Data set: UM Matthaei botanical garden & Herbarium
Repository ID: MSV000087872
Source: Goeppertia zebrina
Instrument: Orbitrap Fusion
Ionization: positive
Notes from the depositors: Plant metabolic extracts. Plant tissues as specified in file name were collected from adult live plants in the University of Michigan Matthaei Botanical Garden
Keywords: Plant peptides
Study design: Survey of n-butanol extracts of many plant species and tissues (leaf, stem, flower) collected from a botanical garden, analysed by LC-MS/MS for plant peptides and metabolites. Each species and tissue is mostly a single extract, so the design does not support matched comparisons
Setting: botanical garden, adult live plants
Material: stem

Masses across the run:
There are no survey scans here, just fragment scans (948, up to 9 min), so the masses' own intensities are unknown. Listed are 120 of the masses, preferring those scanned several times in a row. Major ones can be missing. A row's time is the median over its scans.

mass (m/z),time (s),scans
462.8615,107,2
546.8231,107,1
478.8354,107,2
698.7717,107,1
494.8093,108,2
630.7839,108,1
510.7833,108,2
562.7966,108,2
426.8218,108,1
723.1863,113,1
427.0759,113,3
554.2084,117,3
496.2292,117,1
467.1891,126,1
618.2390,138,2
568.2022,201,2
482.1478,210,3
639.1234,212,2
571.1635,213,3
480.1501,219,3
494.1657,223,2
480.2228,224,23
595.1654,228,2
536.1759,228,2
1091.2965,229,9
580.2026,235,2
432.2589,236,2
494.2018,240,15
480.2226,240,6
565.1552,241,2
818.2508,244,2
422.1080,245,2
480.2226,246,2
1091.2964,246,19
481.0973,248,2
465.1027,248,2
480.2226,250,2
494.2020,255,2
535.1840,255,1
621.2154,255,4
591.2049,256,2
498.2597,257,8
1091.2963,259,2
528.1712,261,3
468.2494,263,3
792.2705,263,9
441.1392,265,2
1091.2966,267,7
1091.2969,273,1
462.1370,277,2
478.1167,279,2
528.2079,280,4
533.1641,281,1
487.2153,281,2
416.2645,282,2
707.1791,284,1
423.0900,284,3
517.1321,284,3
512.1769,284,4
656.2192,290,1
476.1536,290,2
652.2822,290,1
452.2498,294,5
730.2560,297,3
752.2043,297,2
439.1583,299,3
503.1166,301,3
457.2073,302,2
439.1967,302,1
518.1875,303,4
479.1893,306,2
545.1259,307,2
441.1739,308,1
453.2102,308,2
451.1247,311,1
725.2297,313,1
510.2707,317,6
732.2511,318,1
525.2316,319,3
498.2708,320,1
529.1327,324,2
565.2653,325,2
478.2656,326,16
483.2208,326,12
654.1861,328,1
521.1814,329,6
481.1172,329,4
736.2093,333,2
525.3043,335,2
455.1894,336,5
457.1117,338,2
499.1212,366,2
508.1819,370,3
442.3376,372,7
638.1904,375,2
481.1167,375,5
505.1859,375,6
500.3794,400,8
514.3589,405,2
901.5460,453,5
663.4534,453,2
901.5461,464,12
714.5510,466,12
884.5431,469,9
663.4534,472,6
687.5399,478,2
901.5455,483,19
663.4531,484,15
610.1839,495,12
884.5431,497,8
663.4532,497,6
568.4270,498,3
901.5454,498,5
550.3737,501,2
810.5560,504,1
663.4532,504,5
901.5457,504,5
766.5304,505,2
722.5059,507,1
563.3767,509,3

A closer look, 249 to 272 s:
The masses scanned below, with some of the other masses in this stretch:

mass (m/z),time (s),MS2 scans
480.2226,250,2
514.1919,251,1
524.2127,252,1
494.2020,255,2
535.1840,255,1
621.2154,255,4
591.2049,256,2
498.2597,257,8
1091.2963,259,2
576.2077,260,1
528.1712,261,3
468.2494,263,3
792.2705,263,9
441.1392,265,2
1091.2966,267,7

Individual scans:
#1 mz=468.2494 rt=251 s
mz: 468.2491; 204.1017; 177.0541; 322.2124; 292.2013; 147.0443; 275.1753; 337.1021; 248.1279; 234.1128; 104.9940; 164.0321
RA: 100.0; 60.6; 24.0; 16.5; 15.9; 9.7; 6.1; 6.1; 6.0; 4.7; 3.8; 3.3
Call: Tentatively COc1cc(C=CC(=O)N(CCCCN)CCCNC(=O)C=Cc2ccc(O)cc2)ccc1O or a related isomer (C26H33N3O5, [M+H]+). Confidence 0.53.
Fragment ions: 468.2491 C26H34N3O5+ (precursor); 322.2124 C17H28N3O3+ (C9H6O2 lost); 292.2013 C16H26N3O2+ (C10H8O3 lost); 275.1753 C16H23N2O2+ (C10H11NO3 lost); 248.1279 C14H18NO3+; 234.1128 C13H16NO3+; 204.1017 C12H14NO2+; 177.0541 C10H9O3+; 147.0443 C9H7O2+
Ranked candidates for C26H33N3O5 [M+H]+: COc1cc(C=CC(=O)N(CCCCN)CCCNC(=O)C=Cc2ccc(O)cc2)ccc1O (0.24); COc1cc(C=CC(=O)NCCCCNCCCNC(=O)C=Cc2ccc(O)cc2)ccc1O (0.08); COc1cc(C=CC(=O)NCCCCN(CCCN)C(=O)C=Cc2ccc(O)cc2)ccc1O (0.03); none of these (0.65)

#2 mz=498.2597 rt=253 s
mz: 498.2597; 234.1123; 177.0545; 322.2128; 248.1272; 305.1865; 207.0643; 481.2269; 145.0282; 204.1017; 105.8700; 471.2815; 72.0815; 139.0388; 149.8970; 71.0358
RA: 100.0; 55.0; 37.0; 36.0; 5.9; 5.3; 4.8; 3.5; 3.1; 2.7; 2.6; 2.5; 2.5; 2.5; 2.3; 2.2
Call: Level 3: C27H35N3O6 | [M+H]+ | Di-feruloyl-spermidine or isomer | COc1cc(C=CC(=O)NCCCCNCCCNC(=O)C=Cc2ccc(O)c(OC)c2)ccc1O. (Benzenoids / Phenols).
Fragment ions: 498.2597 C27H36N3O6+ (precursor); 322.2128 C17H28N3O3+ (C10H8O3 lost); 305.1865 C17H25N2O3+ (C10H11NO3 lost); 234.1123 C13H16NO3+; 177.0545 C10H9O3+; 145.0282 C9H5O2+

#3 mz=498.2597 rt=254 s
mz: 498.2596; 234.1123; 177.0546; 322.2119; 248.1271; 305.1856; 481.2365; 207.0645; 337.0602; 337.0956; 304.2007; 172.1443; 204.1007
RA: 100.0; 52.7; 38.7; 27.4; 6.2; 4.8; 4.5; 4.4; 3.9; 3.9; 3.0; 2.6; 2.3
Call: [M+H]+ of C27H35N3O6: Di-feruloyl-spermidine, COc1cc(C=CC(=O)NCCCCNCCCNC(=O)C=Cc2ccc(O)c(OC)c2)ccc1O, or an isomer much like it. Confidence 0.97. Class: Phenols.
Fragment ions: 498.2596 C27H36N3O6+ (precursor); 322.2119 C17H28N3O3+ (C10H8O3 lost); 305.1856 C17H25N2O3+ (C10H11NO3 lost); 304.2007 C17H26N3O2+ (C10H10O4 lost); 248.1271 C14H18NO3+; 234.1123 C13H16NO3+; 207.0645 C11H11O4+; 177.0546 C10H9O3+; 172.1443 C8H18N3O+
Ranked candidates for C27H35N3O6 [M+H]+: Di-feruloyl-spermidine, COc1cc(C=CC(=O)NCCCCNCCCNC(=O)C=Cc2ccc(O)c(OC)c2)ccc1O (0.41); COc1cc(C=CC(=O)NCCCN(CCCCN)C(=O)C=Cc2ccc(O)c(OC)c2)ccc1O (0.14); COc1cc(C=CC(=O)NCCCCN(CCCN)C(=O)C=Cc2ccc(O)c(OC)c2)ccc1O (0.10); none of these (0.35)

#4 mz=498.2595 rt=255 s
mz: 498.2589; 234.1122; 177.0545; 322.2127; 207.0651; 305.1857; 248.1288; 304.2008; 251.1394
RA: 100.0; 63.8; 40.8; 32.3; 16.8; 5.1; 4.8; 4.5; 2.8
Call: C27H35N3O6, [M+H]+: Di-feruloyl-spermidine or an isomer (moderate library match). O=C(C=Cc1ccc(O)c(OC)c1)NCCCCNCCCNC(=O)C=Cc1ccc(O)c(OC)c1. Class: Benzenoids > Phenols.
Fragment ions: 498.2589 C27H36N3O6+ (precursor); 322.2127 C17H28N3O3+ (C10H8O3 lost); 305.1857 C17H25N2O3+ (C10H11NO3 lost); 234.1122 C13H16NO3+; 177.0545 C10H9O3+

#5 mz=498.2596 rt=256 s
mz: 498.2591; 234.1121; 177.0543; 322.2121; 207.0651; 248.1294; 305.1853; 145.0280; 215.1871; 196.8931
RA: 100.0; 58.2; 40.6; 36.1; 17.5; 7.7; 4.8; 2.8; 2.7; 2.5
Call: Tentative: Di-feruloyl-spermidine (C27H35N3O6, [M+H]+), COc1cc(C=CC(=O)NCCCCNCCCNC(=O)C=Cc2ccc(O)c(OC)c2)ccc1O, or a close isomer. Belongs to Phenols.
Fragment ions: 498.2591 C27H36N3O6+ (precursor); 322.2121 C17H28N3O3+ (C10H8O3 lost); 305.1853 C17H25N2O3+ (C10H11NO3 lost); 234.1121 C13H16NO3+; 177.0543 C10H9O3+; 145.0280 C9H5O2+

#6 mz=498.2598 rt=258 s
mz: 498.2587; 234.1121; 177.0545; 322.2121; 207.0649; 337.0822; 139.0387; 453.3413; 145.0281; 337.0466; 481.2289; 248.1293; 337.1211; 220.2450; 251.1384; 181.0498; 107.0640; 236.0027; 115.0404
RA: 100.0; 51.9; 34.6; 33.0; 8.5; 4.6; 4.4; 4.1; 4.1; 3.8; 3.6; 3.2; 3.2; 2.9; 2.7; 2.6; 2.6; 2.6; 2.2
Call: [M+H]+ of C27H35N3O6: Di-feruloyl-spermidine, COc1cc(C=CC(=O)NCCCCNCCCNC(=O)C=Cc2ccc(O)c(OC)c2)ccc1O, or an isomer much like it. Confidence 0.95. Class: Phenols.
Fragment ions: 498.2587 C27H36N3O6+ (precursor); 337.1211 C24H17O2+; 322.2121 C17H28N3O3+ (C10H8O3 lost); 251.1384 C13H19N2O3+; 248.1293 C14H18NO3+; 234.1121 C13H16NO3+; 207.0649 C11H11O4+; 181.0498 C9H9O4+; 177.0545 C10H9O3+; 145.0281 C9H5O2+; 139.0387 C7H7O3+
Ranked candidates for C27H35N3O6 [M+H]+: Di-feruloyl-spermidine, COc1cc(C=CC(=O)NCCCCNCCCNC(=O)C=Cc2ccc(O)c(OC)c2)ccc1O (0.40); COc1cc(C=CC(=O)NCCCN(CCCCN)C(=O)C=Cc2ccc(O)c(OC)c2)ccc1O (0.14); COc1cc(C=CC(=O)NCCCCN(CCCN)C(=O)C=Cc2ccc(O)c(OC)c2)ccc1O (0.10); none of these (0.36)

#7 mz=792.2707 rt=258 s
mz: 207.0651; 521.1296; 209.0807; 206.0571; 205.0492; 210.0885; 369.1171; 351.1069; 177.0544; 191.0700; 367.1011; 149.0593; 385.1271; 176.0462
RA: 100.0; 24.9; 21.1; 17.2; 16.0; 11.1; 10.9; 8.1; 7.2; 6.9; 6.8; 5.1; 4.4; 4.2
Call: Best ion formula, uncertain: C37H46NO18+. A better scan would help confirm this. Confidence 0.79.
Fragment ions: 521.1296 C24H25O13+; 385.1271 C21H21O7+; 369.1171 C17H21O9+; 367.1011 C17H19O9+; 351.1069 C17H19O8+; 210.0885 C11H14O4+•; 209.0807 C11H13O4+; 207.0651 C11H11O4+; 206.0571 C11H10O4+•; 205.0492 C11H9O4+; 191.0700 C11H11O3+; 177.0544 C10H9O3+; 149.0593 C9H9O2+

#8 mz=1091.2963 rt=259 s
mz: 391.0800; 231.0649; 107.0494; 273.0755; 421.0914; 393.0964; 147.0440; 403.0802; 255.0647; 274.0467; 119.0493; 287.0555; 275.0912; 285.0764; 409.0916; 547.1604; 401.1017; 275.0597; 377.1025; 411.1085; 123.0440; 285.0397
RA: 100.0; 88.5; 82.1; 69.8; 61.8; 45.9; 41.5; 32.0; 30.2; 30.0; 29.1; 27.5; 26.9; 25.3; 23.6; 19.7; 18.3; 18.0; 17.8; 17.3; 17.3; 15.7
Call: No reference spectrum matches. No confident formula. Low-mass fragments fit 107.0494 C7H7O+.

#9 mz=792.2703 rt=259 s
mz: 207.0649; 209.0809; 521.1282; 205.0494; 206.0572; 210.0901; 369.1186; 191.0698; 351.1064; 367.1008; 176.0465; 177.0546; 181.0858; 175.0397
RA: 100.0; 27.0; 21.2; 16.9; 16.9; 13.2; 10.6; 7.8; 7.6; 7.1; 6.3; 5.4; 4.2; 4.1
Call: Best ion formula, uncertain: C37H46NO18+. A better scan would help confirm this. Confidence 0.79.
Fragment ions: 521.1282 C24H25O13+; 369.1186 C17H21O9+; 351.1064 C17H19O8+; 209.0809 C11H13O4+; 207.0649 C11H11O4+; 206.0572 C11H10O4+•; 205.0494 C11H9O4+; 191.0698 C11H11O3+; 181.0858 C10H13O3+; 177.0546 C10H9O3+; 175.0397 C10H7O3+

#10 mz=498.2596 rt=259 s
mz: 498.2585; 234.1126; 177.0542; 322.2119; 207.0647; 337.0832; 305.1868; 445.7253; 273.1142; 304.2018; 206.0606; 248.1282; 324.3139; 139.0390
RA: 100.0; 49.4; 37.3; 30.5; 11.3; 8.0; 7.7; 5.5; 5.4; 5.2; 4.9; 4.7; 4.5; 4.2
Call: [M+H]+ of C27H35N3O6: Di-feruloyl-spermidine, COc1cc(C=CC(=O)NCCCCNCCCNC(=O)C=Cc2ccc(O)c(OC)c2)ccc1O, or an isomer much like it. Confidence 0.95. Class: Phenols.
Fragment ions: 498.2585 C27H36N3O6+ (precursor); 322.2119 C17H28N3O3+ (C10H8O3 lost); 305.1868 C17H25N2O3+ (C10H11NO3 lost); 304.2018 C17H26N3O2+ (C10H10O4 lost); 273.1142 C19H15NO+•; 248.1282 C14H18NO3+; 234.1126 C13H16NO3+; 207.0647 C11H11O4+; 206.0606 C14H8NO+; 177.0542 C10H9O3+; 139.0390 C7H7O3+
Ranked candidates for C27H35N3O6 [M+H]+: Di-feruloyl-spermidine, COc1cc(C=CC(=O)NCCCCNCCCNC(=O)C=Cc2ccc(O)c(OC)c2)ccc1O (0.40); COc1cc(C=CC(=O)NCCCN(CCCCN)C(=O)C=Cc2ccc(O)c(OC)c2)ccc1O (0.14); COc1cc(C=CC(=O)NCCCCN(CCCN)C(=O)C=Cc2ccc(O)c(OC)c2)ccc1O (0.10); none of these (0.36)

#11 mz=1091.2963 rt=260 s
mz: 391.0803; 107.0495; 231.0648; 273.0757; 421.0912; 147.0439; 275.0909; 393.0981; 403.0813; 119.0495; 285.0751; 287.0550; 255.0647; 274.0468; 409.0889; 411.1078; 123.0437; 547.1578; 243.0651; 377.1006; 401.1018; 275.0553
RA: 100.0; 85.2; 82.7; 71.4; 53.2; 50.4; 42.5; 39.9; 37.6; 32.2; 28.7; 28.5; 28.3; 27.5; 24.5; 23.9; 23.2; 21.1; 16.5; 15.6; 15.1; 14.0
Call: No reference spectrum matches. No confident formula. Low-mass fragments fit 107.0495 C7H7O+.

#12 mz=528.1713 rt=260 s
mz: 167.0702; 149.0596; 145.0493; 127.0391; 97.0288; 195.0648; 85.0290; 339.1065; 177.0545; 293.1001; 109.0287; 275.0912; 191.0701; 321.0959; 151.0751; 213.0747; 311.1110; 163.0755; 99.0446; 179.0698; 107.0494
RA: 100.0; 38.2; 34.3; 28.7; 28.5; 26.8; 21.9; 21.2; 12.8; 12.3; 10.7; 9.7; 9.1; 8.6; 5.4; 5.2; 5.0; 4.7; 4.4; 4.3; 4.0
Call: C23H30NO13+; most likely C23H26O13 as [M+NH4]+. No structure assigned. Confidence 0.78.
Fragment ions: 339.1065 C16H19O8+ (C7H11NO5 lost); 321.0959 C16H17O7+; 275.0912 C15H15O5+; 195.0648 C10H11O4+; 191.0701 C11H11O3+; 179.0698 C10H11O3+; 177.0545 C10H9O3+; 167.0702 C9H11O3+; 163.0755 C10H11O2+; 151.0751 C9H11O2+; 149.0596 C9H9O2+; 145.0493 C6H9O4+; 127.0391 C6H7O3+; 109.0287 C6H5O2+; 107.0494 C7H7O+; 99.0446 C5H7O2+; 97.0288 C5H5O2+; 85.0290 C4H5O2+

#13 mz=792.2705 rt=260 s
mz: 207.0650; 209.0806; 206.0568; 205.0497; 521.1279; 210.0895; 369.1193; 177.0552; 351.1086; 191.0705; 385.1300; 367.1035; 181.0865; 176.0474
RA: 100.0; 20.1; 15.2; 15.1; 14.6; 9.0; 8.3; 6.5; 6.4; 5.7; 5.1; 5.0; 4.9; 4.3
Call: Best ion formula, uncertain: C37H46NO18+. A better scan would help confirm this. Confidence 0.79.
Fragment ions: 521.1279 C24H25O13+; 385.1300 C21H21O7+; 369.1193 C17H21O9+; 367.1035 C17H19O9+; 351.1086 C17H19O8+; 209.0806 C11H13O4+; 207.0650 C11H11O4+; 206.0568 C11H10O4+•; 205.0497 C11H9O4+; 191.0705 C11H11O3+; 181.0865 C10H13O3+; 177.0552 C10H9O3+

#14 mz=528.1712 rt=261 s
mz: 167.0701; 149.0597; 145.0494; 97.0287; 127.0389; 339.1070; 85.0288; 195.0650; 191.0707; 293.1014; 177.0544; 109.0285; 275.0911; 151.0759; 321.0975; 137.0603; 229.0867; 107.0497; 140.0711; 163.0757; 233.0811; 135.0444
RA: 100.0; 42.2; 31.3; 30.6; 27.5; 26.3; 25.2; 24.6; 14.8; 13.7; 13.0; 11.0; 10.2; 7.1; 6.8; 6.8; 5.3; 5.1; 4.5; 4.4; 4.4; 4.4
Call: C23H30NO13+; most likely C23H26O13 as [M+NH4]+. No structure assigned. Confidence 0.78.
Fragment ions: 339.1070 C16H19O8+ (C7H11NO5 lost); 321.0975 C16H17O7+; 293.1014 C15H17O6+; 275.0911 C15H15O5+; 233.0811 C13H13O4+; 229.0867 C14H13O3+; 195.0650 C10H11O4+; 191.0707 C11H11O3+; 177.0544 C10H9O3+; 167.0701 C9H11O3+; 163.0757 C10H11O2+; 151.0759 C9H11O2+; 149.0597 C9H9O2+; 145.0494 C6H9O4+; 137.0603 C8H9O2+; 135.0444 C8H7O2+; 127.0389 C6H7O3+; 109.0285 C6H5O2+; 107.0497 C7H7O+; 97.0287 C5H5O2+; 85.0288 C4H5O2+

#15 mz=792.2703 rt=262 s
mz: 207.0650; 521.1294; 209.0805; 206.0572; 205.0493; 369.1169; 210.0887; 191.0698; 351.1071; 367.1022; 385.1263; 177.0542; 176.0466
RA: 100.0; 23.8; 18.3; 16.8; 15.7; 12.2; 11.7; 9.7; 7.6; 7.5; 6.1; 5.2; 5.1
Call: Best ion formula, uncertain: C37H46NO18+. A better scan would help confirm this. Confidence 0.79.
Fragment ions: 521.1294 C24H25O13+; 369.1169 C17H21O9+; 367.1022 C17H19O9+; 351.1071 C17H19O8+; 210.0887 C11H14O4+•; 209.0805 C11H13O4+; 207.0650 C11H11O4+; 206.0572 C11H10O4+•; 205.0493 C11H9O4+; 191.0698 C11H11O3+; 177.0542 C10H9O3+

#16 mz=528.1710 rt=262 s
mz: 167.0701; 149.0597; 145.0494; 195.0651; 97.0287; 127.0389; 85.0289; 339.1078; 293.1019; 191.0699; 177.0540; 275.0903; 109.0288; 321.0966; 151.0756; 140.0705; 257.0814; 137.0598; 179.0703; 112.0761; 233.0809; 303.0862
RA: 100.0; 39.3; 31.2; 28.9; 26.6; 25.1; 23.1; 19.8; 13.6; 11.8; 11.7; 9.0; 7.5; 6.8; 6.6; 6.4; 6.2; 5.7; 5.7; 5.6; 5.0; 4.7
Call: Composition C23H30NO13+; not identified further. Confidence 0.98.
Fragment ions: 339.1078 C16H19O8+ (C7H11NO5 lost); 321.0966 C16H17O7+; 303.0862 C16H15O6+; 293.1019 C15H17O6+; 275.0903 C15H15O5+; 257.0814 C15H13O4+; 233.0809 C13H13O4+; 195.0651 C10H11O4+; 191.0699 C11H11O3+; 179.0703 C10H11O3+; 177.0540 C10H9O3+; 167.0701 C9H11O3+; 151.0756 C9H11O2+; 149.0597 C9H9O2+; 145.0494 C6H9O4+; 137.0598 C8H9O2+; 127.0389 C6H7O3+; 109.0288 C6H5O2+; 97.0287 C5H5O2+; 85.0289 C4H5O2+

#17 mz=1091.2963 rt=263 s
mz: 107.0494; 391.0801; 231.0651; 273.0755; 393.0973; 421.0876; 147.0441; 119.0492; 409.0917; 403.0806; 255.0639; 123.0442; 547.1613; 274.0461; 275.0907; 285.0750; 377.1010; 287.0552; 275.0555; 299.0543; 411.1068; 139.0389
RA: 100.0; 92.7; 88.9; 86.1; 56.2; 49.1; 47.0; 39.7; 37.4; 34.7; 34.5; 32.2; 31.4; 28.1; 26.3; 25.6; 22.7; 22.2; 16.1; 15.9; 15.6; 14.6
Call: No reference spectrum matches. No confident formula. Low-mass fragments fit 123.0442 C7H7O2+, 107.0494 C7H7O+.

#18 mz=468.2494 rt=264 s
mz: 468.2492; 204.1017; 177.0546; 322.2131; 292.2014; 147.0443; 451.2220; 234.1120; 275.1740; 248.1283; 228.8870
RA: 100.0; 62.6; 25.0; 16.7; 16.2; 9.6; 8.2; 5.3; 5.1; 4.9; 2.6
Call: Composition C26H34N3O5+; not identified further. Confidence 1.00.
Fragment ions: 468.2492 C26H34N3O5+ (precursor); 451.2220 C26H31N2O5+ (NH3 lost); 322.2131 C17H28N3O3+ (C9H6O2 lost); 292.2014 C16H26N3O2+ (C10H8O3 lost); 248.1283 C14H18NO3+; 234.1120 C13H16NO3+; 204.1017 C12H14NO2+; 177.0546 C10H9O3+; 147.0443 C9H7O2+

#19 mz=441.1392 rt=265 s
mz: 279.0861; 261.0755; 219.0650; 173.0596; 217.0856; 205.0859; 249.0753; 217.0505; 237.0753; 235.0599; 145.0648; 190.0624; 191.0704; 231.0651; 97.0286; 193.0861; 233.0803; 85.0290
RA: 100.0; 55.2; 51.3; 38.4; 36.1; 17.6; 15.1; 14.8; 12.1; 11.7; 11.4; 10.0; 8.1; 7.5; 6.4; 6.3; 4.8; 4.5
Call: Composition C20H25O11+; not identified further. Confidence 1.00.
Fragment ions: 279.0861 C14H15O6+ (C6H10O5 lost); 261.0755 C14H13O5+ (C6H12O6 lost); 249.0753 C13H13O5+ (C7H12O6 lost); 237.0753 C12H13O5+; 235.0599 C12H11O5+; 233.0803 C13H13O4+; 231.0651 C13H11O4+; 219.0650 C12H11O4+; 217.0856 C13H13O3+; 217.0505 C12H9O4+; 205.0859 C12H13O3+; 193.0861 C11H13O3+; 191.0704 C11H11O3+; 190.0624 C11H10O3+•; 173.0596 C11H9O2+; 145.0648 C10H9O+; 97.0286 C5H5O2+; 85.0290 C4H5O2+

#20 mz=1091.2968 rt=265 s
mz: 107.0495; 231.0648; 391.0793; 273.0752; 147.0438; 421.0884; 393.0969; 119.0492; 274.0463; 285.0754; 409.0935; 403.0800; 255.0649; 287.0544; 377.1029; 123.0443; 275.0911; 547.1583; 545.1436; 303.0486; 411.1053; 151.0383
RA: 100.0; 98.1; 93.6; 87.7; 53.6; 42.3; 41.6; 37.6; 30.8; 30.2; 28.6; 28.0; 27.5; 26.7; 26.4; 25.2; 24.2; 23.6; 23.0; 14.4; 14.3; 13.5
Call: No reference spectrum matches. No confident formula. Low-mass fragments fit 123.0443 C7H7O2+, 107.0495 C7H7O+.

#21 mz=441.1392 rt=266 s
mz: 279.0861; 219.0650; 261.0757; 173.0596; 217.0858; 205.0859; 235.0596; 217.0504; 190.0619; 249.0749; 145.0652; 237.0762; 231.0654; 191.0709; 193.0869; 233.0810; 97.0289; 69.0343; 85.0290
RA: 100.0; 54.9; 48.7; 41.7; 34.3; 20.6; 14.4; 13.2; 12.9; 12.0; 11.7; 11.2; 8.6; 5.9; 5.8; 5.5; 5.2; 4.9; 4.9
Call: Composition C20H25O11+; not identified further. Confidence 1.00.
Fragment ions: 279.0861 C14H15O6+ (C6H10O5 lost); 261.0757 C14H13O5+ (C6H12O6 lost); 249.0749 C13H13O5+ (C7H12O6 lost); 237.0762 C12H13O5+; 235.0596 C12H11O5+; 233.0810 C13H13O4+; 231.0654 C13H11O4+; 219.0650 C12H11O4+; 217.0858 C13H13O3+; 217.0504 C12H9O4+; 205.0859 C12H13O3+; 193.0869 C11H13O3+; 191.0709 C11H11O3+; 190.0619 C11H10O3+•; 173.0596 C11H9O2+; 145.0652 C10H9O+; 97.0289 C5H5O2+; 85.0290 C4H5O2+; 69.0343 C4H5O+

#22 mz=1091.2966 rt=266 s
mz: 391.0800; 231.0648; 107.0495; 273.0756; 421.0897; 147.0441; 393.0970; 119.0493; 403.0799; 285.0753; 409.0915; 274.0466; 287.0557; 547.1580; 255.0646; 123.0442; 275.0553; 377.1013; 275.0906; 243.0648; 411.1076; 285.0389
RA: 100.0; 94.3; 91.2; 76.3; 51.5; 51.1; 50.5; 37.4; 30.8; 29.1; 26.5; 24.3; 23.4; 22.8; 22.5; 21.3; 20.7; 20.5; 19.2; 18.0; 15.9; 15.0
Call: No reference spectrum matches. No confident formula. Low-mass fragments fit 123.0442 C7H7O2+, 107.0495 C7H7O+.

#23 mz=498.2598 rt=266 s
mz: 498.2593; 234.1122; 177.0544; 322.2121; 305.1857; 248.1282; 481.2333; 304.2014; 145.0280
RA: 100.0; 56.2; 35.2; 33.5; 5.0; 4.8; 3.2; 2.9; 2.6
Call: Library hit: Di-feruloyl-spermidine; C27H35N3O6; [M+H]+; COc1cc(C=CC(=O)NCCCCNCCCNC(=O)C=Cc2ccc(O)c(OC)c2)ccc1O. Class: Benzenoids > Phenols.
Fragment ions: 498.2593 C27H36N3O6+ (precursor); 322.2121 C17H28N3O3+ (C10H8O3 lost); 305.1857 C17H25N2O3+ (C10H11NO3 lost); 234.1122 C13H16NO3+ from *CCCNC(=O)C=Cc1ccc(O)c(OC)c1; 177.0544 C10H9O3+ feruloyl acylium; 145.0280 C9H5O2+

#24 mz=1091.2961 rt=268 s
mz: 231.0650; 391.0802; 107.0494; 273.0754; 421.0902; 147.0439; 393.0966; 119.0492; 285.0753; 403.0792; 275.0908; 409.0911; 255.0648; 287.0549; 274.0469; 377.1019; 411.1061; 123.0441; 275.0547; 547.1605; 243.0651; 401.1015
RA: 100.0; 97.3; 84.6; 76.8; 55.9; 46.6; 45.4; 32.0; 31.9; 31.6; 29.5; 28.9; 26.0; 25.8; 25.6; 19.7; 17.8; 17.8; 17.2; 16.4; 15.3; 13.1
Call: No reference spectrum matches. No confident formula. Low-mass fragments fit 107.0494 C7H7O+.

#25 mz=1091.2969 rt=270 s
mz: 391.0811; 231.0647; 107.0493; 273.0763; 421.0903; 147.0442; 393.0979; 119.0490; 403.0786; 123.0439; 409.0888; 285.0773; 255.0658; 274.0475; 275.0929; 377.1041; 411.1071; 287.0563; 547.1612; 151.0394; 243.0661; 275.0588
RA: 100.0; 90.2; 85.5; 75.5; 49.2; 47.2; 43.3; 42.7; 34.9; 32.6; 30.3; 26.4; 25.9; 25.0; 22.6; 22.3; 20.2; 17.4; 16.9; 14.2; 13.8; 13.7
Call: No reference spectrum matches. No confident formula. Low-mass fragments fit 107.0493 C7H7O+.

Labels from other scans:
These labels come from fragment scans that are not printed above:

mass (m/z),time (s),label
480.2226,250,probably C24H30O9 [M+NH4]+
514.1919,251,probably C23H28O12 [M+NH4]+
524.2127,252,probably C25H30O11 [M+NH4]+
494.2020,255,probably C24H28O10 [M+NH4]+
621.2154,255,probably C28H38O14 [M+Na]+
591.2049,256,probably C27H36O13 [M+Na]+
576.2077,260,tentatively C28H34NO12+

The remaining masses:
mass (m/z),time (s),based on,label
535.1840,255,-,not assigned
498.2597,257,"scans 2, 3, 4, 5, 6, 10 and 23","Di-feruloyl-spermidine or an isomer, C27H35N3O6 [M+H]+"
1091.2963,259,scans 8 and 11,not assigned
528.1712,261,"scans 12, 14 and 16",probably C23H26O13 [M+NH4]+
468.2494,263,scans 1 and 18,"tentatively COc1cc(C=CC(=O)N(CCCCN)CCCNC(=O)C=Cc2ccc(O)cc2)ccc1O or an isomer, C26H33N3O5 [M+H]+"
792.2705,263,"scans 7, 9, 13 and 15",tentatively C37H46NO18+
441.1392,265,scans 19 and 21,C20H25O11+
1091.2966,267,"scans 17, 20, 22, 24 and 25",not assigned